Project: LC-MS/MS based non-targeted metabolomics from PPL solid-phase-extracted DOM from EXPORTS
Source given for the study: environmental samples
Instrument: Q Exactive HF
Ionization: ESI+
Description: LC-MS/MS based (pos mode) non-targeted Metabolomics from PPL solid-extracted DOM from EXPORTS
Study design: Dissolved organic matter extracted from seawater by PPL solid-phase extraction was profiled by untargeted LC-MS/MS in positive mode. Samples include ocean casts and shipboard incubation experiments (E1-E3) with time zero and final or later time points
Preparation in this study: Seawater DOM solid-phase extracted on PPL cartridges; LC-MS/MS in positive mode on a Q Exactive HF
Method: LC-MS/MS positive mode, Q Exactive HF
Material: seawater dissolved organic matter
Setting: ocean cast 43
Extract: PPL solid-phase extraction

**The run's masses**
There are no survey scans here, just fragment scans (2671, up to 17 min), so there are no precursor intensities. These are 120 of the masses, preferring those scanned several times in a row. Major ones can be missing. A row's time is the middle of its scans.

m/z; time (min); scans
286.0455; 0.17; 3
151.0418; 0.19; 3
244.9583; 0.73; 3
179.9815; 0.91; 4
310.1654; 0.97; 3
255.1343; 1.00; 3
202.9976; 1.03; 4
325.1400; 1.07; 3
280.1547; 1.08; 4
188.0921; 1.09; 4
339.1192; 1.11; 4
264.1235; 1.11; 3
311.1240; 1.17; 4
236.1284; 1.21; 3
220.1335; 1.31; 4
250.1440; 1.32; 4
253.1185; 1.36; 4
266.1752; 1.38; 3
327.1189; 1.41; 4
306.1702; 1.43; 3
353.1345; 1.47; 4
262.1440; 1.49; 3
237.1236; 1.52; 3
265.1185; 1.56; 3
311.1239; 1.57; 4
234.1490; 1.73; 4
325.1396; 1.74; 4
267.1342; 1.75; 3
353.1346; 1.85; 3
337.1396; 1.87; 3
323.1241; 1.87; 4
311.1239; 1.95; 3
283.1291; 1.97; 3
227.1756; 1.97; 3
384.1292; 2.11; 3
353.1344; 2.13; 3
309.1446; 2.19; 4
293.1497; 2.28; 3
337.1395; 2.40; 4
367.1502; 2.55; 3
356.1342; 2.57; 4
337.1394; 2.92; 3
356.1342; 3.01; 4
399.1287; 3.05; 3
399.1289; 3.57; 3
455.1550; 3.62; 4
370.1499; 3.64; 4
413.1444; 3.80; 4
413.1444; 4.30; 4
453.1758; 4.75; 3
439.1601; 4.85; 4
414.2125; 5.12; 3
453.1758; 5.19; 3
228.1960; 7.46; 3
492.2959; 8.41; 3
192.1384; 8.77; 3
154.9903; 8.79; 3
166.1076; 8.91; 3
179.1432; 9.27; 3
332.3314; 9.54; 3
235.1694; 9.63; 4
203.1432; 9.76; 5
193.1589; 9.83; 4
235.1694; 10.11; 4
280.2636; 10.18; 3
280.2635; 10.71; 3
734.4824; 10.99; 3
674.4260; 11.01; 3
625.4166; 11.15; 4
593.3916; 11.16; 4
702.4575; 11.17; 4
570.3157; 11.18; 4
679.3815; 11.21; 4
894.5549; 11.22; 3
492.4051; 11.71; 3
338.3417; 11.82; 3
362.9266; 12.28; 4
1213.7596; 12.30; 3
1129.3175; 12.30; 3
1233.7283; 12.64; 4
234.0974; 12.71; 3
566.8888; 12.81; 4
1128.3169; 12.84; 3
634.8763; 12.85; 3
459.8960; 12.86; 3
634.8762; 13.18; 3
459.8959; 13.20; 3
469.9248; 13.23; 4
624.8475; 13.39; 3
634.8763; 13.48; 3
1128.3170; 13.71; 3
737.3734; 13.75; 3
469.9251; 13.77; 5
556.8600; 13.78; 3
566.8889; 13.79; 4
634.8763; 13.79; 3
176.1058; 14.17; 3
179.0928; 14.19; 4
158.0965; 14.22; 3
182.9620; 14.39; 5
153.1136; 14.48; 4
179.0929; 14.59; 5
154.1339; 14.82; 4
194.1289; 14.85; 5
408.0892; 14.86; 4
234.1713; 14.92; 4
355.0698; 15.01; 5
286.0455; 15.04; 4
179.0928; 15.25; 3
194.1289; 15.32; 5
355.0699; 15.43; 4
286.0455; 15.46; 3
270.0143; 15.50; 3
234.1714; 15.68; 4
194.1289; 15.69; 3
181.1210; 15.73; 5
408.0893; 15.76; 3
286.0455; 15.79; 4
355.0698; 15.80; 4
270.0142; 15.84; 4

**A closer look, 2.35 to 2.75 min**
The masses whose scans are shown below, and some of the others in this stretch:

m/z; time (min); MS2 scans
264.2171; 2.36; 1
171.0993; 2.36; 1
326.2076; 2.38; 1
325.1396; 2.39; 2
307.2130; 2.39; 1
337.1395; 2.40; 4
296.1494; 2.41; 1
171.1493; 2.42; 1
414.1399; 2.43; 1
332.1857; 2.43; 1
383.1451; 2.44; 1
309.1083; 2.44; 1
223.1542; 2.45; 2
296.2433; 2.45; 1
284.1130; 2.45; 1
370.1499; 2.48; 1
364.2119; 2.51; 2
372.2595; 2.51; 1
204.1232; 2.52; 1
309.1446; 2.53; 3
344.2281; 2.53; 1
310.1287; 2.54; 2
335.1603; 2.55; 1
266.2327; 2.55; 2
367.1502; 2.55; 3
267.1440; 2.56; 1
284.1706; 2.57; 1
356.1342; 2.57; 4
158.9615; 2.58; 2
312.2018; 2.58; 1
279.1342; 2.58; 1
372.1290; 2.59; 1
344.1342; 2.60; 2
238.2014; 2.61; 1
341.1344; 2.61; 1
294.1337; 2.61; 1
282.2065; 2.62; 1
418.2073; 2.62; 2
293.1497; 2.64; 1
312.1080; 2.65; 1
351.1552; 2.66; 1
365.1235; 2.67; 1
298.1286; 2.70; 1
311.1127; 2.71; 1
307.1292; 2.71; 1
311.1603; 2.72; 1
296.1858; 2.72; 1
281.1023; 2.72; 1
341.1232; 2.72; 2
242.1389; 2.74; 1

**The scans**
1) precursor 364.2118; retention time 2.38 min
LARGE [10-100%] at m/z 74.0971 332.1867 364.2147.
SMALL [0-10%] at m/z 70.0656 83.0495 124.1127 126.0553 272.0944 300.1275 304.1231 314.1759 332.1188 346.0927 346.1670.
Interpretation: Tentative composition C20H30NO5+. Estimated probability 0.75.
Assigned peaks:
70.0656: C4H8N+
74.0971: C4H12N+
83.0495: C5H7O+
124.1127: C8H14N+
126.0553: C6H8NO2+
314.1759: C19H24NO3+
332.1867: C19H26NO4+ loss of CH4O
364.2147: C20H30NO5+ (precursor)

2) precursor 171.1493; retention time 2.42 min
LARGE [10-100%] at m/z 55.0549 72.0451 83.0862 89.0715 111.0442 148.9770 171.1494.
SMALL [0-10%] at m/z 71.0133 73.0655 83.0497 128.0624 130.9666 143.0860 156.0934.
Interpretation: Likely formula C9H18N2O ([M+H]+, ion C9H19N2O+). Estimated probability 0.93.
Ranked candidates for C9H18N2O [M+H]+:
3-Cyclohexyl-1,1-dimethylurea, CN(C)C(=O)NC1CCCCC1, p=0.43
other, p=0.57
Assigned peaks:
55.0549: C4H7+
72.0451: C3H6NO+ loss of C6H13N
73.0655: C4H9O+ loss of C5H10N2
83.0497: C5H7O+ loss of C4H12N2
83.0862: C6H11+ loss of C3H8N2O
89.0715: C3H9N2O+ loss of C6H10
171.1494: C9H19N2O+ (precursor)

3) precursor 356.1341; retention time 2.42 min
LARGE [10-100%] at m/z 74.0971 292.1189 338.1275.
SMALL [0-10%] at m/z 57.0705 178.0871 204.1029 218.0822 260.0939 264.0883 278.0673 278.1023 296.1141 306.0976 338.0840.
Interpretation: Likely formula C16H21NO8 ([M+H]+, ion C16H22NO8+). Estimated probability 0.88.
Assigned peaks:
57.0705: C4H9+
74.0971: C4H12N+
178.0871: C10H12NO2+
204.1029: C12H14NO2+
218.0822: C12H12NO3+
264.0883: C13H14NO5+ loss of C3H8O3
278.0673: C13H12NO6+
278.1023: C14H16NO5+ loss of C2H6O3
292.1189: C15H18NO5+ loss of CH2O2 + H2O
296.1141: C14H18NO6+ loss of C2H4O2
306.0976: C15H16NO6+

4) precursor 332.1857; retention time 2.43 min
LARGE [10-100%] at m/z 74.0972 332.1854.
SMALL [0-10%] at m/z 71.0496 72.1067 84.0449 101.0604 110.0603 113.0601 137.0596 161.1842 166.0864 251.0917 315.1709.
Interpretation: Tentative composition C19H26NO4+. Estimated probability 0.81.
Assigned peaks:
71.0496: C4H7O+
74.0972: C4H12N+
84.0449: C4H6NO+
101.0604: C5H9O2+
110.0603: C6H8NO+
113.0601: C6H9O2+
137.0596: C8H9O2+
166.0864: C9H12NO2+
332.1854: C19H26NO4+ (precursor)

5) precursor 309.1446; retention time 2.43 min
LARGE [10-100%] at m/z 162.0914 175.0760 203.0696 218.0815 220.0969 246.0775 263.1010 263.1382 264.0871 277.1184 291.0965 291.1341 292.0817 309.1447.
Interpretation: Tentative composition C15H21N2O5+. Estimated probability 0.84.
Assigned peaks:
162.0914: C10H12NO+
175.0760: C11H11O2+
218.0815: C12H12NO3+ loss of C3H9NO2
220.0969: C12H14NO3+ loss of C3H7NO2
246.0775: C13H12NO4+
264.0871: C13H14NO5+ loss of C2H7N
277.1184: C14H17N2O4+ loss of CH4O
291.1341: C15H19N2O4+ loss of H2O
309.1447: C15H21N2O5+ (precursor)

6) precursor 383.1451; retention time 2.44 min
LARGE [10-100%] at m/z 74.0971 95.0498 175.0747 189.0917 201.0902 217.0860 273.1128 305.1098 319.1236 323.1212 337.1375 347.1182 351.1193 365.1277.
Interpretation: Tentative composition C17H23N2O8+. Another ion of the same compound would help confirm this. Estimated probability 0.88.
Assigned peaks:
74.0971: C4H12N+
95.0498: C6H7O+
189.0917: C12H13O2+
217.0860: C13H13O3+
273.1128: C16H17O4+
351.1193: C16H19N2O7+ loss of CH4O

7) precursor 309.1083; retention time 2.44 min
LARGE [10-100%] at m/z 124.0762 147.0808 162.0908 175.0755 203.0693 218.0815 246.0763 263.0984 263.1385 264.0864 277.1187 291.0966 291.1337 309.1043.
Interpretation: Likely formula C14H16N2O6 ([M+H]+, ion C14H17N2O6+). This scan alone may not settle the call. Estimated probability 0.72.
Assigned peaks:
124.0762: C7H10NO+
147.0808: C10H11O+
175.0755: C11H11O2+
218.0815: C12H12NO3+ loss of C2H5NO3
246.0763: C13H12NO4+ loss of CH5NO2

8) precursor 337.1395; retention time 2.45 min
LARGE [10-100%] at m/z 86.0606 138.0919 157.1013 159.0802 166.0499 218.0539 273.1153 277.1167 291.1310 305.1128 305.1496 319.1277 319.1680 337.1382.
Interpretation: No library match. Formula: undetermined. By mass alone: 166.0499 C8H8NO3+, 157.1013 C12H13+, 138.0919 C8H12NO+, 86.0606 C4H8NO+.

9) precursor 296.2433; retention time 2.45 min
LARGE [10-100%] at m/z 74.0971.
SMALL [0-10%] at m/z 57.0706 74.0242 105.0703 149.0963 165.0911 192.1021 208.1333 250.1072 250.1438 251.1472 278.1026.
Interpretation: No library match. Formula: undetermined. By mass alone: 74.0971 C4H12N+, 74.0242 C2H4NO2+.

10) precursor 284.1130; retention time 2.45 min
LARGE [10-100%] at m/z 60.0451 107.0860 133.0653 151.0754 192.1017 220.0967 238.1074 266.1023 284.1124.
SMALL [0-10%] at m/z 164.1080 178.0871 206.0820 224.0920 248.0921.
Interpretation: Likely formula C13H17NO6 ([M+H]+, ion C13H18NO6+). Estimated probability 0.92.
Assigned peaks:
60.0451: C2H6NO+
107.0860: C8H11+
133.0653: C9H9O+
151.0754: C9H11O2+
164.1080: C10H14NO+
178.0871: C10H12NO2+
192.1017: C11H14NO2+ loss of C2H4O4
206.0820: C11H12NO3+ loss of C2H6O3
220.0967: C12H14NO3+ loss of CH2O2 + H2O
224.0920: C11H14NO4+ loss of C2H4O2
238.1074: C12H16NO4+ loss of CH2O2
248.0921: C13H14NO4+ loss of 2 H2O
266.1023: C13H16NO5+ loss of H2O
284.1124: C13H18NO6+ (precursor)

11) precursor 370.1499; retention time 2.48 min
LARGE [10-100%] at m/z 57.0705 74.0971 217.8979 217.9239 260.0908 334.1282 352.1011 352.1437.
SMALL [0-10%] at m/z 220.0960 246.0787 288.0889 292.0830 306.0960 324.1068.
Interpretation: Tentative composition C17H24NO8+. Another ion of the same compound would help confirm this. Estimated probability 0.89.
Assigned peaks:
57.0705: C4H9+
260.0908: C11H16O7+•
292.0830: C14H14NO6+

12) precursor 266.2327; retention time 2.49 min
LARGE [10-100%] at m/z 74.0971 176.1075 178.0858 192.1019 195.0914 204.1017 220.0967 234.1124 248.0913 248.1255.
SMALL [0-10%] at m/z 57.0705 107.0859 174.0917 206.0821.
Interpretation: Tentative composition C13H32NO4+. This spectrum alone may not be enough to confirm it.

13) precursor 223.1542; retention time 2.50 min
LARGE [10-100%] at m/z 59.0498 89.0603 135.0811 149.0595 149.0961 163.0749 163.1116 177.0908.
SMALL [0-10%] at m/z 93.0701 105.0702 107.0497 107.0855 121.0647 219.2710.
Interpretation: Likely formula C10H22O5 ([M+H]+, ion C10H23O5+). Estimated probability 0.95.
Assigned peaks:
59.0498: C3H7O+
89.0603: C4H9O2+
93.0701: C7H9+
105.0702: C8H9+
107.0497: C7H7O+
107.0855: C8H11+
121.0647: C8H9O+
135.0811: C9H11O+

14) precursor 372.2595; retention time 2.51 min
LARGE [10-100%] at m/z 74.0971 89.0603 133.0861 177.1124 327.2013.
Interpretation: Ion formula C16H38NO8+; adduct and structure open. Estimated probability 0.99. Likely class: Organooxygen compounds.
Assigned peaks:
89.0603: C4H9O2+
133.0861: C6H13O3+
177.1124: C8H17O4+

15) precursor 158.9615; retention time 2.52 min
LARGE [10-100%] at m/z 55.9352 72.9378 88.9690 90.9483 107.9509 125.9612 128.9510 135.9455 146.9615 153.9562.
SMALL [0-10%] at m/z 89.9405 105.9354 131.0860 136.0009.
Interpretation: Reads as salt cluster ion. Estimated probability 0.80.

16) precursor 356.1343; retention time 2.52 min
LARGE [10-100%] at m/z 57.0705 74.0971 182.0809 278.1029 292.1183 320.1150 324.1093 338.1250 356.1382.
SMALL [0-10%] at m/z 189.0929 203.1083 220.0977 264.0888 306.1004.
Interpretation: Tentative composition C16H22NO8+. Estimated probability 0.90.
Assigned peaks:
57.0705: C4H9+
74.0971: C4H12N+
182.0809: C9H12NO3+
203.1083: C13H15O2+
220.0977: C12H14NO3+
278.1029: C14H16NO5+ loss of C2H6O3
292.1183: C15H18NO5+ loss of CH2O2 + H2O
324.1093: C15H18NO7+ loss of CH4O
338.1250: C16H20NO7+ loss of H2O
356.1382: C16H22NO8+ (precursor)

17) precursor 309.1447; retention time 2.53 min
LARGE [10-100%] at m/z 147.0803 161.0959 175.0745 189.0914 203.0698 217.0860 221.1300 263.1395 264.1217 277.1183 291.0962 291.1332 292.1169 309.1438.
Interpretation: Tentative composition C15H21N2O5+. Estimated probability 0.89.
Assigned peaks:
147.0803: C10H11O+
161.0959: C11H13O+
189.0914: C12H13O2+
217.0860: C13H13O3+ loss of C2H8N2O2
221.1300: C12H17N2O2+ loss of C3H4O3
263.1395: C14H19N2O3+ loss of CH2O2
277.1183: C14H17N2O4+ loss of CH4O
309.1438: C15H21N2O5+ (precursor)

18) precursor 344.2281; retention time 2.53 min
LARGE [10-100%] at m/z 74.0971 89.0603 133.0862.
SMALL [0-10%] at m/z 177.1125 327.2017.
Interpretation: heptaethylene glycol, OCCOCCOCCOCCOCCOCCOCCO; C14H30O8, [M+NH4]+. No standard was run. Estimated probability 0.94. Likely class: Organooxygen compounds.
Ranked candidates for C14H30O8 [M+NH4]+:
heptaethylene glycol, OCCOCCOCCOCCOCCOCCOCCO, p=0.94
other, p=0.06
Assigned peaks:
89.0603: C4H9O2+ (*CCOCCO)
133.0862: C6H13O3+ (*CCOCCOCCO)
177.1125: C8H17O4+ (*CCOCCOCCOCCO)
327.2017: C14H31O8+ loss of NH3

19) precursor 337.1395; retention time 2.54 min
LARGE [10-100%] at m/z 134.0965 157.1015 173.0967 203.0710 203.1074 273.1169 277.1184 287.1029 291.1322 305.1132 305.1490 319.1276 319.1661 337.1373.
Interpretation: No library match. Formula: undetermined. Mass differences fit CH4O to 305.1132, C2H4O2 to 277.1184. By mass alone: 157.1015 C12H13+, 134.0965 C9H12N+.

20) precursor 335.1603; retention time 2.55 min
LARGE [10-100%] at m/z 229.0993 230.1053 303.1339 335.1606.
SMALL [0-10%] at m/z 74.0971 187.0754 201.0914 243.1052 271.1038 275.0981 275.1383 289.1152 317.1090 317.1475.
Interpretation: Tentative composition C17H23N2O5+.

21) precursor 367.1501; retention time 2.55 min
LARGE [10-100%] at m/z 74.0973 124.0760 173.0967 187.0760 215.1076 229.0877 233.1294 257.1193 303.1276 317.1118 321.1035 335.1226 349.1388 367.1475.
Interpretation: Tentative composition C17H23N2O7+. This scan alone may not settle the call. Estimated probability 0.82.
Assigned peaks:
74.0973: C4H12N+
124.0760: C7H10NO+
173.0967: C12H13O+
187.0760: C12H11O2+
215.1076: C14H15O2+
233.1294: C13H17N2O2+
367.1475: C17H23N2O7+ (precursor)

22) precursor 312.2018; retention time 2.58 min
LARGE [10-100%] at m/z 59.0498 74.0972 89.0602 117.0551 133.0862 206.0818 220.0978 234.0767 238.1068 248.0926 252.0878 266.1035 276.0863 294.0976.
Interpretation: Tentative composition C13H30NO7+. This spectrum alone may not be enough to confirm it.

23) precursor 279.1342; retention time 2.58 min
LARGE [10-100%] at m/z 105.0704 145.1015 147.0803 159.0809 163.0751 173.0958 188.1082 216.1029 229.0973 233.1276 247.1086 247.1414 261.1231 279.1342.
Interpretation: Tentative composition C14H19N2O4+. Estimated probability 0.90.
Assigned peaks:
105.0704: C8H9+
145.1015: C11H13+
147.0803: C10H11O+
159.0809: C11H11O+
163.0751: C10H11O2+
173.0958: C12H13O+
188.1082: C12H14NO+ loss of C2H5NO3
216.1029: C13H14NO2+ loss of CH5NO2
229.0973: C13H13N2O2+
247.1086: C13H15N2O3+ loss of CH4O
279.1342: C14H19N2O4+ (precursor)

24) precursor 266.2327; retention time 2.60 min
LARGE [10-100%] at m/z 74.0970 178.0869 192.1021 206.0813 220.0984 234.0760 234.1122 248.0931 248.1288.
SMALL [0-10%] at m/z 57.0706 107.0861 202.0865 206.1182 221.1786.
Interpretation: Tentative composition C13H32NO4+. This spectrum alone may not be enough to confirm it.

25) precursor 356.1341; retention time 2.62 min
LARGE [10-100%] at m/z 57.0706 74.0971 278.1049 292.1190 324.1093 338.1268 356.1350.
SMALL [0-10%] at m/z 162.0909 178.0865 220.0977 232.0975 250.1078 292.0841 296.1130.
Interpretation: Tentative composition C16H22NO8+. Estimated probability 0.84.
Assigned peaks:
57.0706: C4H9+
74.0971: C4H12N+
162.0909: C10H12NO+
178.0865: C10H12NO2+
220.0977: C12H14NO3+
232.0975: C13H14NO3+
250.1078: C13H16NO4+
292.1190: C15H18NO5+ loss of CH2O2 + H2O
296.1130: C14H18NO6+ loss of C2H4O2
324.1093: C15H18NO7+ loss of CH4O
356.1350: C16H22NO8+ (precursor)

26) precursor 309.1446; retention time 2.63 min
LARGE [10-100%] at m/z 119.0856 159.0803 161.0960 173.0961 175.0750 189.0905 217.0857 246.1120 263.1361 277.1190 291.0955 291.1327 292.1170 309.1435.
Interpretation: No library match. Formula: undetermined. Mass differences fit CH4O to 277.1190. By mass alone: 119.0856 C9H11+.

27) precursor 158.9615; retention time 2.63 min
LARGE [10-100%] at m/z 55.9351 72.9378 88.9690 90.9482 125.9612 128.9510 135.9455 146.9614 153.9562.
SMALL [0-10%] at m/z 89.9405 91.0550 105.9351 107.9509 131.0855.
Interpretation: Reads as salt cluster ion. Estimated probability 0.80.

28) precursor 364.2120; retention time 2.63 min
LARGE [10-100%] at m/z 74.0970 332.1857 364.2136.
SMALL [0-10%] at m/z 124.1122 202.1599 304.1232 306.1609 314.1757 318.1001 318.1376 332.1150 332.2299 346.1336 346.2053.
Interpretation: Tentative composition C20H30NO5+.

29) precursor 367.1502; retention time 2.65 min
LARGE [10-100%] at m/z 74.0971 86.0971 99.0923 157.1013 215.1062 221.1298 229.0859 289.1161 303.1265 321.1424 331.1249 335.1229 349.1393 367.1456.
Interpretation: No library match. Formula: undetermined. By mass alone: 157.1013 C12H13+, 99.0923 C5H11N2+, 86.0971 C5H12N+, 74.0971 C4H12N+. Commonly read as 86.0971 (leucine or isoleucine immonium), though other structures fit.

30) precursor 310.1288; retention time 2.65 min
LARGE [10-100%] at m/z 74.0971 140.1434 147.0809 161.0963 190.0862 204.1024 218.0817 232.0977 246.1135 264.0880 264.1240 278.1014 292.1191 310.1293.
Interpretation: Likely formula C15H19NO6 ([M+H]+, ion C15H20NO6+). Estimated probability 0.80.
Assigned peaks:
74.0971: C4H12N+
147.0809: C10H11O+
161.0963: C11H13O+
190.0862: C11H12NO2+
204.1024: C12H14NO2+
218.0817: C12H12NO3+ loss of C3H8O3
232.0977: C13H14NO3+ loss of C2H6O3
246.1135: C14H16NO3+ loss of CH2O2 + H2O
264.0880: C13H14NO5+ loss of C2H6O
264.1240: C14H18NO4+ loss of CH2O2
292.1191: C15H18NO5+ loss of H2O
310.1293: C15H20NO6+ (precursor)

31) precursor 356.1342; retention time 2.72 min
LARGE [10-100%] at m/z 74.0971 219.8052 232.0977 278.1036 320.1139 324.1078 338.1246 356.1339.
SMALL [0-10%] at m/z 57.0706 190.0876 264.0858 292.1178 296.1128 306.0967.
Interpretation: Ion formula C16H22NO8+; adduct and structure open. Estimated probability 0.98.
Assigned peaks:
57.0706: C4H9+
74.0971: C4H12N+
190.0876: C11H12NO2+
232.0977: C13H14NO3+
278.1036: C14H16NO5+ loss of C2H6O3
320.1139: C16H18NO6+ loss of 2 H2O
338.1246: C16H20NO7+ loss of H2O
356.1339: C16H22NO8+ (precursor)

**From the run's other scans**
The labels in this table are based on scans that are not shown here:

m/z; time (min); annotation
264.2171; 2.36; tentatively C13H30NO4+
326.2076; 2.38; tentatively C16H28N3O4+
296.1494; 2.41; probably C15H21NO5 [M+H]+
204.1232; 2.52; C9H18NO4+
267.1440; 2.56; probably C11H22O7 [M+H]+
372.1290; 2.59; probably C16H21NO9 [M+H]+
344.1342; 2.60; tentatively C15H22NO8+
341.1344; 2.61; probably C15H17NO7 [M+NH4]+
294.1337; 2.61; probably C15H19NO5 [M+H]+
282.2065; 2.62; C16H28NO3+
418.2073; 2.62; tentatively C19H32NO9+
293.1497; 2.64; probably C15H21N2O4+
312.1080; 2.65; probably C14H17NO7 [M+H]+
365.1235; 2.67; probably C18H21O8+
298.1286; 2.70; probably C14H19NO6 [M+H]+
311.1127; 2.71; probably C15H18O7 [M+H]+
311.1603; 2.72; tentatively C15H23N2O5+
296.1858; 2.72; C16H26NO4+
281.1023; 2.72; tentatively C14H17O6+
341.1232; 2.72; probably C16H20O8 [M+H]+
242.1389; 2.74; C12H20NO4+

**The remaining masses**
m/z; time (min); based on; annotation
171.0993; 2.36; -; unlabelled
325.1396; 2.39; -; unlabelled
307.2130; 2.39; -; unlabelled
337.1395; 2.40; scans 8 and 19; unlabelled
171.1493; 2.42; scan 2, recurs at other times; probably C9H18N2O [M+H]+ (perhaps background, or a peak's tail)
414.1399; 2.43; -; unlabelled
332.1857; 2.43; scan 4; tentatively C19H26NO4+
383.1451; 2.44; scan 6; tentatively C17H23N2O8+
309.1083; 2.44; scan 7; probably C14H16N2O6 [M+H]+
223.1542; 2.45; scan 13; probably C10H22O5 [M+H]+
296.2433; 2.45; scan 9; unlabelled
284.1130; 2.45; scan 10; probably C13H17NO6 [M+H]+
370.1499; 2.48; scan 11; tentatively C17H24NO8+
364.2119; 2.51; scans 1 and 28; tentatively C20H30NO5+
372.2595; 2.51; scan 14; C16H38NO8+, in a PEG-type series, so probably a contaminant
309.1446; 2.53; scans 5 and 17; tentatively C15H21N2O5+
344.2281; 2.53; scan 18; heptaethylene glycol, C14H30O8 [M+NH4]+, usually a lab contaminant
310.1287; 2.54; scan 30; probably C15H19NO6 [M+H]+
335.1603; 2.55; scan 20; tentatively C17H23N2O5+
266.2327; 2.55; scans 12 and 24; tentatively C13H32NO4+
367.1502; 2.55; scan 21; tentatively C17H23N2O7+
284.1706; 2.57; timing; probably [M+NH4]+ of the molecule that gives 267.1440 (C11H22O7)
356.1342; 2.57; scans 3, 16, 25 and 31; probably C16H21NO8 [M+H]+
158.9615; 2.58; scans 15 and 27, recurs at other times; probably a salt cluster ion (perhaps background, or a peak's tail)
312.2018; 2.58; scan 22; tentatively C13H30NO7+
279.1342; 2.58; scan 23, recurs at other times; tentatively C14H19N2O4+ (perhaps background, or a peak's tail)
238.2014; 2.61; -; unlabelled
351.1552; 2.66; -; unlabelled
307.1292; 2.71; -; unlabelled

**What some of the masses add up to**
- At 2.56 min, 2 masses probably come from one molecule, C11H22O7: 267.1440 [M+H]+ and 284.1706 [M+NH4]+.